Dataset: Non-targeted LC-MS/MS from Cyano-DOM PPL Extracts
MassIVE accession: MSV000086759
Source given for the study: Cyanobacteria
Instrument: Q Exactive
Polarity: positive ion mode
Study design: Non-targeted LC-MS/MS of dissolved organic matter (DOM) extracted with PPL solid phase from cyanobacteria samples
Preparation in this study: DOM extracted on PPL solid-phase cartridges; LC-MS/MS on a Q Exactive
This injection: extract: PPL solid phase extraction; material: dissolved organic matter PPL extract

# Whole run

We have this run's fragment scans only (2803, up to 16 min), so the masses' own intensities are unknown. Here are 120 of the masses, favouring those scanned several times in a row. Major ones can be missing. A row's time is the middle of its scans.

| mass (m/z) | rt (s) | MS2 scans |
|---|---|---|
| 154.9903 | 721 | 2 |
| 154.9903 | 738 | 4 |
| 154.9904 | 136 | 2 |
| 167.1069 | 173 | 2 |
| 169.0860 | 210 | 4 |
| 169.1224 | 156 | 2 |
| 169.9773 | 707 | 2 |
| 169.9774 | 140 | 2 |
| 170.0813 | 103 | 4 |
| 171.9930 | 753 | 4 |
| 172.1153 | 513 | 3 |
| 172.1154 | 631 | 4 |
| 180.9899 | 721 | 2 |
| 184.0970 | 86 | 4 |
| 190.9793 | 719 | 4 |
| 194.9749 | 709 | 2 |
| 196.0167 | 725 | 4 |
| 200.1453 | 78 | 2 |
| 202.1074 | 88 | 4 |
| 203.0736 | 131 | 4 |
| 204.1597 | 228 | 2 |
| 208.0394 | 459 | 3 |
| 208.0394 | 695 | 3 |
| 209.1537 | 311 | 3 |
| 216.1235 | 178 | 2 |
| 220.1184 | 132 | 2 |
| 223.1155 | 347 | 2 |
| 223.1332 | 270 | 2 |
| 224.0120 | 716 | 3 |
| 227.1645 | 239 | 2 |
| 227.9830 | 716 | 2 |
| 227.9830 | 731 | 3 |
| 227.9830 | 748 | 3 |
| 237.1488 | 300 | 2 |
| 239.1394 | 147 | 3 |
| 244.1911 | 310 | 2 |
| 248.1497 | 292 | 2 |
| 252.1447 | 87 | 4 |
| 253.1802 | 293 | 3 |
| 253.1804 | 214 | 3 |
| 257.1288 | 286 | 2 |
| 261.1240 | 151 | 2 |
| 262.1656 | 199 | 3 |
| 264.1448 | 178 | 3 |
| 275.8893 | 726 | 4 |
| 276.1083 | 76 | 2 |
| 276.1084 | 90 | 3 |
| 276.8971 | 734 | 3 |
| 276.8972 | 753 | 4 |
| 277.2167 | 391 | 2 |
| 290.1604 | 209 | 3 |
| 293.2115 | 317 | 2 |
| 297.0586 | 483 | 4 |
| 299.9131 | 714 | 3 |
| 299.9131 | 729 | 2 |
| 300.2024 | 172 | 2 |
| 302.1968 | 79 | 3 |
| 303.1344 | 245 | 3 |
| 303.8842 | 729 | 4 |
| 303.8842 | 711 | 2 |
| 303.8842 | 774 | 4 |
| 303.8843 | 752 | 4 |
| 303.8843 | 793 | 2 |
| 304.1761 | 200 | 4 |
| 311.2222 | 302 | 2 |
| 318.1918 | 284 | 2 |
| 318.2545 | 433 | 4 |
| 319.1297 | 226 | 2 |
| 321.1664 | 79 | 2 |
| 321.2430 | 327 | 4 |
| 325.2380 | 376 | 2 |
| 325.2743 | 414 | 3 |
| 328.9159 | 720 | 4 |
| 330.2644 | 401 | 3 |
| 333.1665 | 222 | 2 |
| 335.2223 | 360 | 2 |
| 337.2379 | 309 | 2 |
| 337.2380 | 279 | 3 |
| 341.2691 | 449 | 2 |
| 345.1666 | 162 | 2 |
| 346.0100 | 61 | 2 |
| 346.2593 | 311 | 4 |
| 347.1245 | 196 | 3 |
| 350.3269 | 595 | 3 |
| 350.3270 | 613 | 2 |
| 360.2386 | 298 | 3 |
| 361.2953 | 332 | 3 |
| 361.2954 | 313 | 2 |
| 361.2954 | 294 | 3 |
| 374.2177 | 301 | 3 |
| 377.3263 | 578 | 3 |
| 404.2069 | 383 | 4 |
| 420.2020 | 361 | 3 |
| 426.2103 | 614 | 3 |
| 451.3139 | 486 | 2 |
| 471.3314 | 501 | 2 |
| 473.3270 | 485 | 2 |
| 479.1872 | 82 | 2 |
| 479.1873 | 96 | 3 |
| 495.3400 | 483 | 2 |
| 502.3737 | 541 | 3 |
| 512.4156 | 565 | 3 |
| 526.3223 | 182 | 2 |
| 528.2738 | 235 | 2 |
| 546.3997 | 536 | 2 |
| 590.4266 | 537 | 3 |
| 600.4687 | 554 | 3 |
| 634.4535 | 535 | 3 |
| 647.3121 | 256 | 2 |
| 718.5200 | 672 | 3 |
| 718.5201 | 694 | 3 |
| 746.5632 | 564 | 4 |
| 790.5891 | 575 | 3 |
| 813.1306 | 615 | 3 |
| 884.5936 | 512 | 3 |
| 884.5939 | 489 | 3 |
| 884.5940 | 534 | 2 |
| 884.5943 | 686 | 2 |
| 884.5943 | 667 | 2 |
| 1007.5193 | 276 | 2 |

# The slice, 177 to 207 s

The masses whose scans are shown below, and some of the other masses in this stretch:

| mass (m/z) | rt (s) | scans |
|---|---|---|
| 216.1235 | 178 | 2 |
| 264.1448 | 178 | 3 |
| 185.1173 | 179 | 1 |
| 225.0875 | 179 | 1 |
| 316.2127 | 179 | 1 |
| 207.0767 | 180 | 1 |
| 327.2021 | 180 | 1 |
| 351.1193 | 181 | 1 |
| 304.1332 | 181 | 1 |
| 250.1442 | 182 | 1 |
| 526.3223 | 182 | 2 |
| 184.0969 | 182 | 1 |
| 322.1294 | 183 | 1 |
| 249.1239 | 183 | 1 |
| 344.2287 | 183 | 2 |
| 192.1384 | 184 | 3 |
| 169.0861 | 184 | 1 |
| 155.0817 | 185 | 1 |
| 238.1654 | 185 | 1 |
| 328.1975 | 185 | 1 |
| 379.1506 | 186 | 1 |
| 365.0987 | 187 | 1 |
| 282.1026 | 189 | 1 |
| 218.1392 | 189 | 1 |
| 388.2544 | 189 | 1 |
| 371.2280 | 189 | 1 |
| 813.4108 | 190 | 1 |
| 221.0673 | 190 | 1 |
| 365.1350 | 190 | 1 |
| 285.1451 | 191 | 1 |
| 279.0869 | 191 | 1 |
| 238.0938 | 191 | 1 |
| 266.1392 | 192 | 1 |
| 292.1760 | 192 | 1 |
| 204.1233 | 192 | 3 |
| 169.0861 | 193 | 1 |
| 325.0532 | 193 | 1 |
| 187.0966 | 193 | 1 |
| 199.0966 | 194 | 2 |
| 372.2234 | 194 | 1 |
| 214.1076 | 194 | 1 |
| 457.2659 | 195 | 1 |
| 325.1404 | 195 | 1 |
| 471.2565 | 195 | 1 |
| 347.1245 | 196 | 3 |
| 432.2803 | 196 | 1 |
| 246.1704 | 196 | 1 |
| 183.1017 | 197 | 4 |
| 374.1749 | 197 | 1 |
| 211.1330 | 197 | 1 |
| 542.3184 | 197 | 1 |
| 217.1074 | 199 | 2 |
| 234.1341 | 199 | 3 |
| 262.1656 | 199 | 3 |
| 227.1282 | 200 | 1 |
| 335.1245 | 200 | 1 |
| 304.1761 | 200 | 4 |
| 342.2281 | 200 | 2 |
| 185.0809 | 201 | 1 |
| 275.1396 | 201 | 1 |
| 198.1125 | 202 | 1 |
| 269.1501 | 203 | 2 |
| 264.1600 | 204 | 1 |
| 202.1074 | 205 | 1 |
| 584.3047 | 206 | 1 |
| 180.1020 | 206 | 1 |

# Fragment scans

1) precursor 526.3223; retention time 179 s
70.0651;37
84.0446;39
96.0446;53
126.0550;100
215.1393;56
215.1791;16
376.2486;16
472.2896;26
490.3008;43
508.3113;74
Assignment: Mass differences fit H2O to 508.3113, 2 H2O to 490.3008, 3 H2O to 472.2896. Fragment formulas: 508.3113 C24H46NO10+, 490.3008 C24H44NO9+, 126.0550 C6H8NO2+, 96.0446 C5H6NO+, 84.0446 C4H6NO+, 70.0651 C4H8N+. Tentative composition C24H48NO11+. Confidence 0.65.

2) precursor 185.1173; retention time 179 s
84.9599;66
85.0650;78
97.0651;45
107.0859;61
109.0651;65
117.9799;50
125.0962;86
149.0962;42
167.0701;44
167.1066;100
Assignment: Mass differences fit H2O to 167.1066, 2 H2O to 149.0962, C2H4O2 to 125.0962. Fragments: 167.1066 C10H15O2+, 125.0962 C8H13O+, 85.0650 C5H9O+. Likely formula C10H16O3 ([M+H]+, ion C10H17O3+). Confidence 0.77.

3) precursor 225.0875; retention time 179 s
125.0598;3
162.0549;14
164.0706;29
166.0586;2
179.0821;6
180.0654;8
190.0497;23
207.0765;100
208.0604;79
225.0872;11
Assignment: Assigned product ions: 208.0604 C10H10NO4+, 207.0765 C10H11N2O3+, 190.0497 C10H8NO3+, 164.0706 C9H10NO2+. Composition C10H13N2O4+; not identified further. Confidence 1.00.

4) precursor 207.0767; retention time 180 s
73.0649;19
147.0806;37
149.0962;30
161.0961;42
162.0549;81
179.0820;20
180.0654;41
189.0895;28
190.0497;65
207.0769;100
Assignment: Assigned ions: 190.0497 C10H8NO3+, 162.0549 C9H8NO2+. Composition C10H11N2O3+; not identified further. Confidence 0.99.

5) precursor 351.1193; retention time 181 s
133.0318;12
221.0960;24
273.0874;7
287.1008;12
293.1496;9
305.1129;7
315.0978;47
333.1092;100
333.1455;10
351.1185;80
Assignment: Mass differences fit H2O to 333.1092, 2 H2O to 315.0978. Likely formula C16H18N2O7 ([M+H]+, ion C16H19N2O7+). A better scan would help confirm this. Confidence 0.84.

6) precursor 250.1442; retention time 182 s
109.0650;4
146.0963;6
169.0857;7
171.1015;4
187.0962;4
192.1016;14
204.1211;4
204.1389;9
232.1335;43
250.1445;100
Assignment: Assigned product ions: 232.1335 C14H18NO2+, 204.1389 C13H18NO+, 192.1016 C11H14NO2+. Composition C14H20NO3+; not identified further. Confidence 0.99.

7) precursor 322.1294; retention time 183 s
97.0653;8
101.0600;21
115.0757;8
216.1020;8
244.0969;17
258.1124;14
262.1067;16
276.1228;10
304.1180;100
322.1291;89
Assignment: Fragments: 304.1180 C16H18NO5+, 262.1067 C14H16NO4+, 244.0969 C14H14NO3+, 101.0600 C5H9O2+. Likely formula C16H19NO6 ([M+H]+, ion C16H20NO6+). Confidence 0.80.

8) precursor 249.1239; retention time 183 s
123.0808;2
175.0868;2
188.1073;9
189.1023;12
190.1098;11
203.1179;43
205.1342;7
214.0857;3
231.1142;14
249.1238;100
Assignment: Assigned product ions: 203.1179 C12H15N2O+, 189.1023 C11H13N2O+. Composition C13H17N2O3+; not identified further. Confidence 0.99.

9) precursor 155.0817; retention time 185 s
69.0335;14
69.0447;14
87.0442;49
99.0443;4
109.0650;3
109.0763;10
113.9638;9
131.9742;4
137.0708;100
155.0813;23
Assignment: Fragments: 137.0708 C7H9N2O+, 87.0442 C4H7O2+, 69.0447 C3H5N2+, 69.0335 C4H5O+. Likely formula C7H10N2O2 ([M+H]+, ion C7H11N2O2+). Confidence 0.99.
Ranked candidates for C7H10N2O2 [M+H]+:
  0.45 4-pyrazol-1-ylbutanoic acid, O=C(O)CCCn1cccn1
  0.55 other

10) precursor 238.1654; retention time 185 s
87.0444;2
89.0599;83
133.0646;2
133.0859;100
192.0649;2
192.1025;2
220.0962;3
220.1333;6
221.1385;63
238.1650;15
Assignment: Fragment formulas: 221.1385 C10H21O5+, 133.0859 C6H13O3+, 89.0599 C4H9O2+. Composition C10H24NO5+; not identified further. Confidence 1.00. Likely class: Organooxygen compounds.

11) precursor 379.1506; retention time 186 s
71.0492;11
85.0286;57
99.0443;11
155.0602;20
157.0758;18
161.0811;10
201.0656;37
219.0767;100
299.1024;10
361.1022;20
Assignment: Assigned product ions: 219.0767 C11H11N2O3+, 201.0656 C11H9N2O2+, 85.0286 C4H5O2+. Tentative composition C18H23N2O7+. Confidence 0.58.

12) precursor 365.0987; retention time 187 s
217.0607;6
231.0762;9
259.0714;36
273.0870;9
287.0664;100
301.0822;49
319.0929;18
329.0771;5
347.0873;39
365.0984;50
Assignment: Peaks explained: 347.0873 C16H15N2O7+, 319.0929 C15H15N2O6+, 301.0822 C15H13N2O5+, 287.0664 C14H11N2O5+, 259.0714 C13H11N2O4+, 231.0762 C12H11N2O3+. Likely formula C16H16N2O8 ([M+H]+, ion C16H17N2O8+). Confidence 0.81.

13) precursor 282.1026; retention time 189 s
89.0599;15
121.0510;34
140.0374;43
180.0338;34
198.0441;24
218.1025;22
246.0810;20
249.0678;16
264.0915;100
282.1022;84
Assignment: Assigned product ions: 264.0915 C11H14N5OS+, 198.0441 C6H8N5OS+, 180.0338 C6H6N5S+, 121.0510 C5H5N4+. Likely formula C11H15N5O2S ([M+H]+, ion C11H16N5O2S+). Confidence 0.91. Likely class: Imidazopyrimidines.
Ranked candidates for C11H15N5O2S [M+H]+:
  0.16 CC(=CCNc1nc(S(C)=O)nc2nc[nH]c12)CO (in silico)
  0.84 other

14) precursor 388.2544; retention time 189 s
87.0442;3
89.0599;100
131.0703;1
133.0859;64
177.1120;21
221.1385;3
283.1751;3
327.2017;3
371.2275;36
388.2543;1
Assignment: Fragments: 371.2275 C16H35O9+, 133.0859 C6H13O3+, 89.0599 C4H9O2+. [M+NH4]+ of C16H34O9: Octaethylene glycol, OCCOCCOCCOCCOCCOCCOCCOCCO. Confidence 0.92. Likely class: Organooxygen compounds.
Ranked candidates for C16H34O9 [M+NH4]+:
  0.92 Octaethylene glycol, OCCOCCOCCOCCOCCOCCOCCOCCO
  0.08 other

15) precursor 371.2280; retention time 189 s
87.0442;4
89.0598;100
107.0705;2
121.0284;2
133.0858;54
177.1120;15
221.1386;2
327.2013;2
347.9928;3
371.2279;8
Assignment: Comes out with scan 14, and together they fit one molecule, C16H34O9, as [M+NH4]+ there and [M+H]+ here. So this ion is probably C16H35O9+.

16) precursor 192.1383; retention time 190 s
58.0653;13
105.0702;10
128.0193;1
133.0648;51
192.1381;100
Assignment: Composition C12H18NO+; not identified further. Confidence 0.91.

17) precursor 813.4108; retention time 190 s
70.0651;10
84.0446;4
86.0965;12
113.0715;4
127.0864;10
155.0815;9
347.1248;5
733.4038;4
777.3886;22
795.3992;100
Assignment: Mass differences fit H2O to 795.3992, 2 H2O to 777.3886. Fragments with one fitting formula: 155.0815 C7H11N2O2+, 127.0864 C6H11N2O+, 86.0965 C5H12N+, 70.0651 C4H8N+.

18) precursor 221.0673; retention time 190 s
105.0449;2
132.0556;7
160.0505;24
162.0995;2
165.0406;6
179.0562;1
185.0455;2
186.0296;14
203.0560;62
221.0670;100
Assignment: Assigned product ions: 203.0560 C9H7N4O2+, 160.0505 C8H6N3O+. [M+H]+ of 6-propionylpteridine-2,4(1H,3H)-dione (C9H8N4O3); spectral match. CCC(=O)c1cnc2[nH]c(=O)[nH]c(=O)c2n1

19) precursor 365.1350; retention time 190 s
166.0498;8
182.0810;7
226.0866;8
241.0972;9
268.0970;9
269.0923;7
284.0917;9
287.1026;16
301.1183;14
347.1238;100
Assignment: Fragment formulas: 347.1238 C17H19N2O6+, 301.1183 C16H17N2O4+, 287.1026 C15H15N2O4+. Likely formula C17H20N2O7 ([M+H]+, ion C17H21N2O7+). Confidence 0.88.

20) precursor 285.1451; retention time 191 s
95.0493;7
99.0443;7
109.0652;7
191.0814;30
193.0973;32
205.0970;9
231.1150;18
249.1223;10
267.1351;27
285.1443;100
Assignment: Mass differences fit H2O to 267.1351. Fragments: 267.1351 C13H19N2O4+, 205.0970 C11H13N2O2+, 193.0973 C10H13N2O2+, 191.0814 C10H11N2O2+. Likely formula C13H20N2O5 ([M+H]+, ion C13H21N2O5+). Confidence 0.71.

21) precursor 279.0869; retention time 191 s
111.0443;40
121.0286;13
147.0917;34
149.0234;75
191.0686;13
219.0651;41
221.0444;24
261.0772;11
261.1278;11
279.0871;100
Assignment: Composition C14H15O6+; not identified further. Confidence 0.97.

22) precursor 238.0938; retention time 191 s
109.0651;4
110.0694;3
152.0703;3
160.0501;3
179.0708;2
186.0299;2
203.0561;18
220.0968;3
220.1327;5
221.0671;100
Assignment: Elutes with scan 18, and together they fit one molecule, C9H8N4O3, as [M+H]+ there and [M+NH4]+ here. The ion is then C9H12N5O3+.

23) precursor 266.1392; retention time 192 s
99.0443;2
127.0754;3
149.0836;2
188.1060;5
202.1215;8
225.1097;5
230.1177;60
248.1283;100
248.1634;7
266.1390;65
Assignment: Fragments: 248.1283 C14H18NO3+, 230.1177 C14H16NO2+. Composition C14H20NO4+; not identified further. Confidence 0.99.

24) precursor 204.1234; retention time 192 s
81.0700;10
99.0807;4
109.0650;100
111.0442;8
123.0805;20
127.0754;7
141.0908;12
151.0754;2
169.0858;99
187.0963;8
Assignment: Assigned product ions: 169.0858 C9H13O3+, 123.0805 C8H11O+, 109.0650 C7H9O+. Composition C9H18NO4+; not identified further. Confidence 1.00. Likely class: Lactones.

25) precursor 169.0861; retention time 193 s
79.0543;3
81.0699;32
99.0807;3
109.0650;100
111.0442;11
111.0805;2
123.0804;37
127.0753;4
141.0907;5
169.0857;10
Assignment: Fragments: 123.0804 C8H11O+, 111.0442 C6H7O2+, 109.0650 C7H9O+, 81.0699 C6H9+. Composition C9H13O3+; not identified further. Confidence 1.00.

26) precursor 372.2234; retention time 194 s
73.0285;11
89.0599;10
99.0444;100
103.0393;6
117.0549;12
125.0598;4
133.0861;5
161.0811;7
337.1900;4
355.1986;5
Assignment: Peaks explained: 117.0549 C5H9O3+, 99.0444 C5H7O2+, 73.0285 C3H5O2+. Likely formula C15H30O9 ([M+NH4]+, ion C15H34NO9+). Confidence 0.97. Likely class: Carboxylic acids and derivatives.
Ranked candidates for C15H30O9 [M+NH4]+:
  0.21 O=C(O)CCOCCOCCOCCOCCOCCOCCO
  0.05 O=C(CCOCCOCCO)OCCOCCOCCOCCO (in silico)
  0.03 O=C(CCOCCOCCOCCO)OCCOCCOCCO (in silico)
  0.03 O=C(CCOCCOCCOCCOCCO)OCCOCCO (in silico)
  0.68 other

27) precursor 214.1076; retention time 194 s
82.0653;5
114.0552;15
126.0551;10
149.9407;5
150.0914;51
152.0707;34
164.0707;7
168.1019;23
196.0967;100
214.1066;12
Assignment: Fragments: 196.0967 C10H14NO3+, 168.1019 C9H14NO2+, 152.0707 C8H10NO2+, 150.0914 C9H12NO+. Likely formula C10H15NO4 ([M+H]+, ion C10H16NO4+). Confidence 0.95.

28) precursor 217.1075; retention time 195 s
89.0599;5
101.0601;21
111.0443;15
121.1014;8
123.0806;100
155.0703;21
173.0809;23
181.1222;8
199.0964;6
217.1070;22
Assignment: Assigned product ions: 173.0809 C8H13O4+, 155.0703 C8H11O3+, 123.0806 C8H11O+, 101.0601 C5H9O2+. Tentative composition C10H17O5+. Confidence 0.77.

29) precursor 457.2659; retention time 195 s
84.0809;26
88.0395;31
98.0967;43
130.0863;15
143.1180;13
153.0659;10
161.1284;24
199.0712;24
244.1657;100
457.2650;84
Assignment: Fragments: 244.1657 C11H22N3O3+, 98.0967 C6H12N+, 88.0395 C3H6NO2+, 84.0809 C5H10N+. Likely formula C21H36N4O7 ([M+H]+, ion C21H37N4O7+). Confidence 0.94.

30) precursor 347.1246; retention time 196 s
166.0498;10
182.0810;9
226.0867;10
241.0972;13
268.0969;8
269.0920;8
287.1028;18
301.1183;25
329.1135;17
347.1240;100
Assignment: Peaks explained: 301.1183 C16H17N2O4+, 287.1028 C15H15N2O4+. Likely formula C17H18N2O6 ([M+H]+, ion C17H19N2O6+). Confidence 0.80.

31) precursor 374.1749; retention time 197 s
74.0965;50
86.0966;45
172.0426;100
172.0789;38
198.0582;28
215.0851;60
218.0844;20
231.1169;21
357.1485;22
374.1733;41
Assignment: Composition C16H28N3O5S+; not identified further. Confidence 0.93. Likely class: Carboxylic acids and derivatives.

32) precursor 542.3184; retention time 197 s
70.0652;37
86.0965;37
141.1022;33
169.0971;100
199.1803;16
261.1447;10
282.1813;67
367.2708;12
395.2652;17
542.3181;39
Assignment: Fragments: 282.1813 C14H24N3O3+, 169.0971 C8H13N2O2+, 86.0965 C5H12N+, 70.0652 C4H8N+. Likely formula C25H43N5O8 ([M+H]+, ion C25H44N5O8+). Confidence 0.99. Likely class: Polypeptides.

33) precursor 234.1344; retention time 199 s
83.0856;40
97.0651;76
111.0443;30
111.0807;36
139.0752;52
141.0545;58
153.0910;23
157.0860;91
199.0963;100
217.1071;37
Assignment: Fragments: 199.0963 C10H15O4+, 157.0860 C8H13O3+, 141.0545 C7H9O3+, 97.0651 C6H9O+. Likely formula C10H16O5 ([M+NH4]+, ion C10H20NO5+). Confidence 0.97.

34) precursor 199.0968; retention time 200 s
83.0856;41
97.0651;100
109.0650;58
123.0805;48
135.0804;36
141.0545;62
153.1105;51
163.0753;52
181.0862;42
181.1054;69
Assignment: Fragments: 181.0862 C10H13O3+, 163.0753 C10H11O2+, 141.0545 C7H9O3+, 123.0805 C8H11O+, 109.0650 C7H9O+, 97.0651 C6H9O+. Likely formula C10H14O4 ([M+H]+, ion C10H15O4+). Confidence 0.93.

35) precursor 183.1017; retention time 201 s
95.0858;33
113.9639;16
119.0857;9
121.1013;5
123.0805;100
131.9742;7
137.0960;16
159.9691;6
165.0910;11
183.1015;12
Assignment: Fragments: 165.0910 C10H13O2+, 137.0960 C9H13O+, 123.0805 C8H11O+, 121.1013 C9H13+, 119.0857 C9H11+, 95.0858 C7H11+. Likely formula C10H14O3 ([M+H]+, ion C10H15O3+). Confidence 0.87.

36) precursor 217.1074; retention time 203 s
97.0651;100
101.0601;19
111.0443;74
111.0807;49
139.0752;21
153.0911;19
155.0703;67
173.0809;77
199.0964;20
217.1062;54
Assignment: Fragments: 173.0809 C8H13O4+, 97.0651 C6H9O+. Composition C10H17O5+; not identified further. Confidence 0.98.

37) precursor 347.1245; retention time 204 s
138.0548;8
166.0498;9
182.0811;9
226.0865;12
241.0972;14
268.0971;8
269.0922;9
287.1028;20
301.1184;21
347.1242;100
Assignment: Fragment formulas: 301.1184 C16H17N2O4+, 287.1028 C15H15N2O4+, 241.0972 C14H13N2O2+, 226.0865 C14H12NO2+. Likely formula C17H18N2O6 ([M+H]+, ion C17H19N2O6+). Confidence 0.81.

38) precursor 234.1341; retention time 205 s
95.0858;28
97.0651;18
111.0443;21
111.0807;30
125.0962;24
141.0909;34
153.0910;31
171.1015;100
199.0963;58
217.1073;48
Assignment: Fragments: 217.1073 C10H17O5+, 199.0963 C10H15O4+, 171.1015 C9H15O3+. Composition C10H20NO5+; not identified further. Confidence 1.00.

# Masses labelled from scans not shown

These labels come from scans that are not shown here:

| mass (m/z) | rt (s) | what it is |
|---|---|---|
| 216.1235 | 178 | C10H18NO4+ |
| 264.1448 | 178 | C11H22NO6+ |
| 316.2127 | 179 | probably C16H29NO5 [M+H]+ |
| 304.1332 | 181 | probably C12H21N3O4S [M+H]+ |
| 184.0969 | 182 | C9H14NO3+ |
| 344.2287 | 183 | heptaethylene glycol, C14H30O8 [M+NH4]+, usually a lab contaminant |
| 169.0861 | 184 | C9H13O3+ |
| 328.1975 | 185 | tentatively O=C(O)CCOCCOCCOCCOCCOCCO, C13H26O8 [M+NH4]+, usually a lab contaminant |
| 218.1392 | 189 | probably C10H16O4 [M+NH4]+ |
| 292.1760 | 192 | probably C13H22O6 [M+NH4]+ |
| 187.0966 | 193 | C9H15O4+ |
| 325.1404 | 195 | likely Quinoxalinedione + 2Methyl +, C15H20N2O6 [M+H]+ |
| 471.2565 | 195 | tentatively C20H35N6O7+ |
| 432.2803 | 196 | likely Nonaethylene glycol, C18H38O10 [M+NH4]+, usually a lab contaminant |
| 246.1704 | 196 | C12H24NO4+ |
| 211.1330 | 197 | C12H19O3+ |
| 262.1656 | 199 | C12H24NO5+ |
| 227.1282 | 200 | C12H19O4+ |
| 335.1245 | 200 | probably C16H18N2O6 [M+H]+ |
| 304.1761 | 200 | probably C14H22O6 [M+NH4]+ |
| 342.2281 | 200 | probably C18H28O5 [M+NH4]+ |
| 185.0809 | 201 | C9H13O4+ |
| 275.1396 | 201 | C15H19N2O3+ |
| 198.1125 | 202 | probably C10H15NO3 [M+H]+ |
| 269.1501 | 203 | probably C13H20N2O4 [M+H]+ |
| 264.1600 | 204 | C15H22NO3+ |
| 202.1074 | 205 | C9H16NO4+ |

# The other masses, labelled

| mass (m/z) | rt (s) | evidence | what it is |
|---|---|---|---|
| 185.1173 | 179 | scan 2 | probably C10H16O3 [M+H]+ |
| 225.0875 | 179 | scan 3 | C10H13N2O4+ |
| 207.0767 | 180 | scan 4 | C10H11N2O3+ |
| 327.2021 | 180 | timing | probably [M+H]+ of the molecule that gives 344.2287 (heptaethylene glycol), usually a lab contaminant |
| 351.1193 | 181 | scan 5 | probably C16H18N2O7 [M+H]+ |
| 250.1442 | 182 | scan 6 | C14H20NO3+ |
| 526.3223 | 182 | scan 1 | tentatively C24H48NO11+ |
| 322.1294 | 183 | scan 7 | probably C16H19NO6 [M+H]+ |
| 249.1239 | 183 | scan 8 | C13H17N2O3+ |
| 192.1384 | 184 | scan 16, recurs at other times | C12H18NO+ (perhaps background, or a peak's tail) |
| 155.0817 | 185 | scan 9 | probably C7H10N2O2 [M+H]+ |
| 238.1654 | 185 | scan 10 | C10H24NO5+ |
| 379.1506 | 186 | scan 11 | tentatively C18H23N2O7+ |
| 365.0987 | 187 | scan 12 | probably C16H16N2O8 [M+H]+ |
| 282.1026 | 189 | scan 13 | probably C11H15N5O2S [M+H]+ |
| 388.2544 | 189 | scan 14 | Octaethylene glycol, C16H34O9 [M+NH4]+, usually a lab contaminant |
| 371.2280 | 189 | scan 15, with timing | probably [M+H]+ of the molecule that gives 388.2544 (Octaethylene glycol), usually a lab contaminant |
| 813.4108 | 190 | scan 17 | unassigned |
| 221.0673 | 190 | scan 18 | putatively 6-propionylpteridine-2,4(1H,3H)-dione, C9H8N4O3 [M+H]+ |
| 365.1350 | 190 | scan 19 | probably C17H20N2O7 [M+H]+ |
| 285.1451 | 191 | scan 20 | probably C13H20N2O5 [M+H]+ |
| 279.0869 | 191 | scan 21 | C14H15O6+ |
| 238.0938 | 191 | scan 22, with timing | probably [M+NH4]+ of the molecule that gives 221.0673 (putatively 6-propionylpteridine-2,4(1H,3H)-dione) |
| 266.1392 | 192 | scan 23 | C14H20NO4+ |
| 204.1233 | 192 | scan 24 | C9H18NO4+ |
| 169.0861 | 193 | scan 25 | C9H13O3+ |
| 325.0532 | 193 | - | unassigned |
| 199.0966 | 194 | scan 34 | probably C10H14O4 [M+H]+ |
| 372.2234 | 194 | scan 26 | probably C15H30O9 [M+NH4]+ |
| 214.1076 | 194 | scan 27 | probably C10H15NO4 [M+H]+ |
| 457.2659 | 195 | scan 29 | probably C21H36N4O7 [M+H]+ |
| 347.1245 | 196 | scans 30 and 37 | probably C17H18N2O6 [M+H]+ |
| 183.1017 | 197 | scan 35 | probably C10H14O3 [M+H]+ |
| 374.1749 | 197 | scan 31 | C16H28N3O5S+ |
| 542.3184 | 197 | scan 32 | probably C25H43N5O8 [M+H]+ |
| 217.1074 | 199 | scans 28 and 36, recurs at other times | tentatively C10H17O5+ (perhaps background, or a peak's tail) |
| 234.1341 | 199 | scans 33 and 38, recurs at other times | probably C10H16O5 [M+NH4]+ (perhaps background, or a peak's tail) |
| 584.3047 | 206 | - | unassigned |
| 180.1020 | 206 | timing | probably [M+H-H2O]+ of the molecule that gives 198.1125 (C10H15NO3) |

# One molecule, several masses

- At 183 s, 2 masses probably come from one molecule, heptaethylene glycol (C14H30O8), usually a lab contaminant: 344.2287 [M+NH4]+ and 327.2021 [M+H]+.
- At 189 s, 2 masses probably come from one molecule, Octaethylene glycol (C16H34O9), usually a lab contaminant: 388.2544 [M+NH4]+ and 371.2280 [M+H]+.
- At 190 s, 2 masses probably come from one molecule, putatively 6-propionylpteridine-2,4(1H,3H)-dione (C9H8N4O3): 221.0673 [M+H]+ and 238.0938 [M+NH4]+.
- At 202 s, 2 masses probably come from one molecule, C10H15NO3: 198.1125 [M+H]+ and 180.1020 [M+H-H2O]+.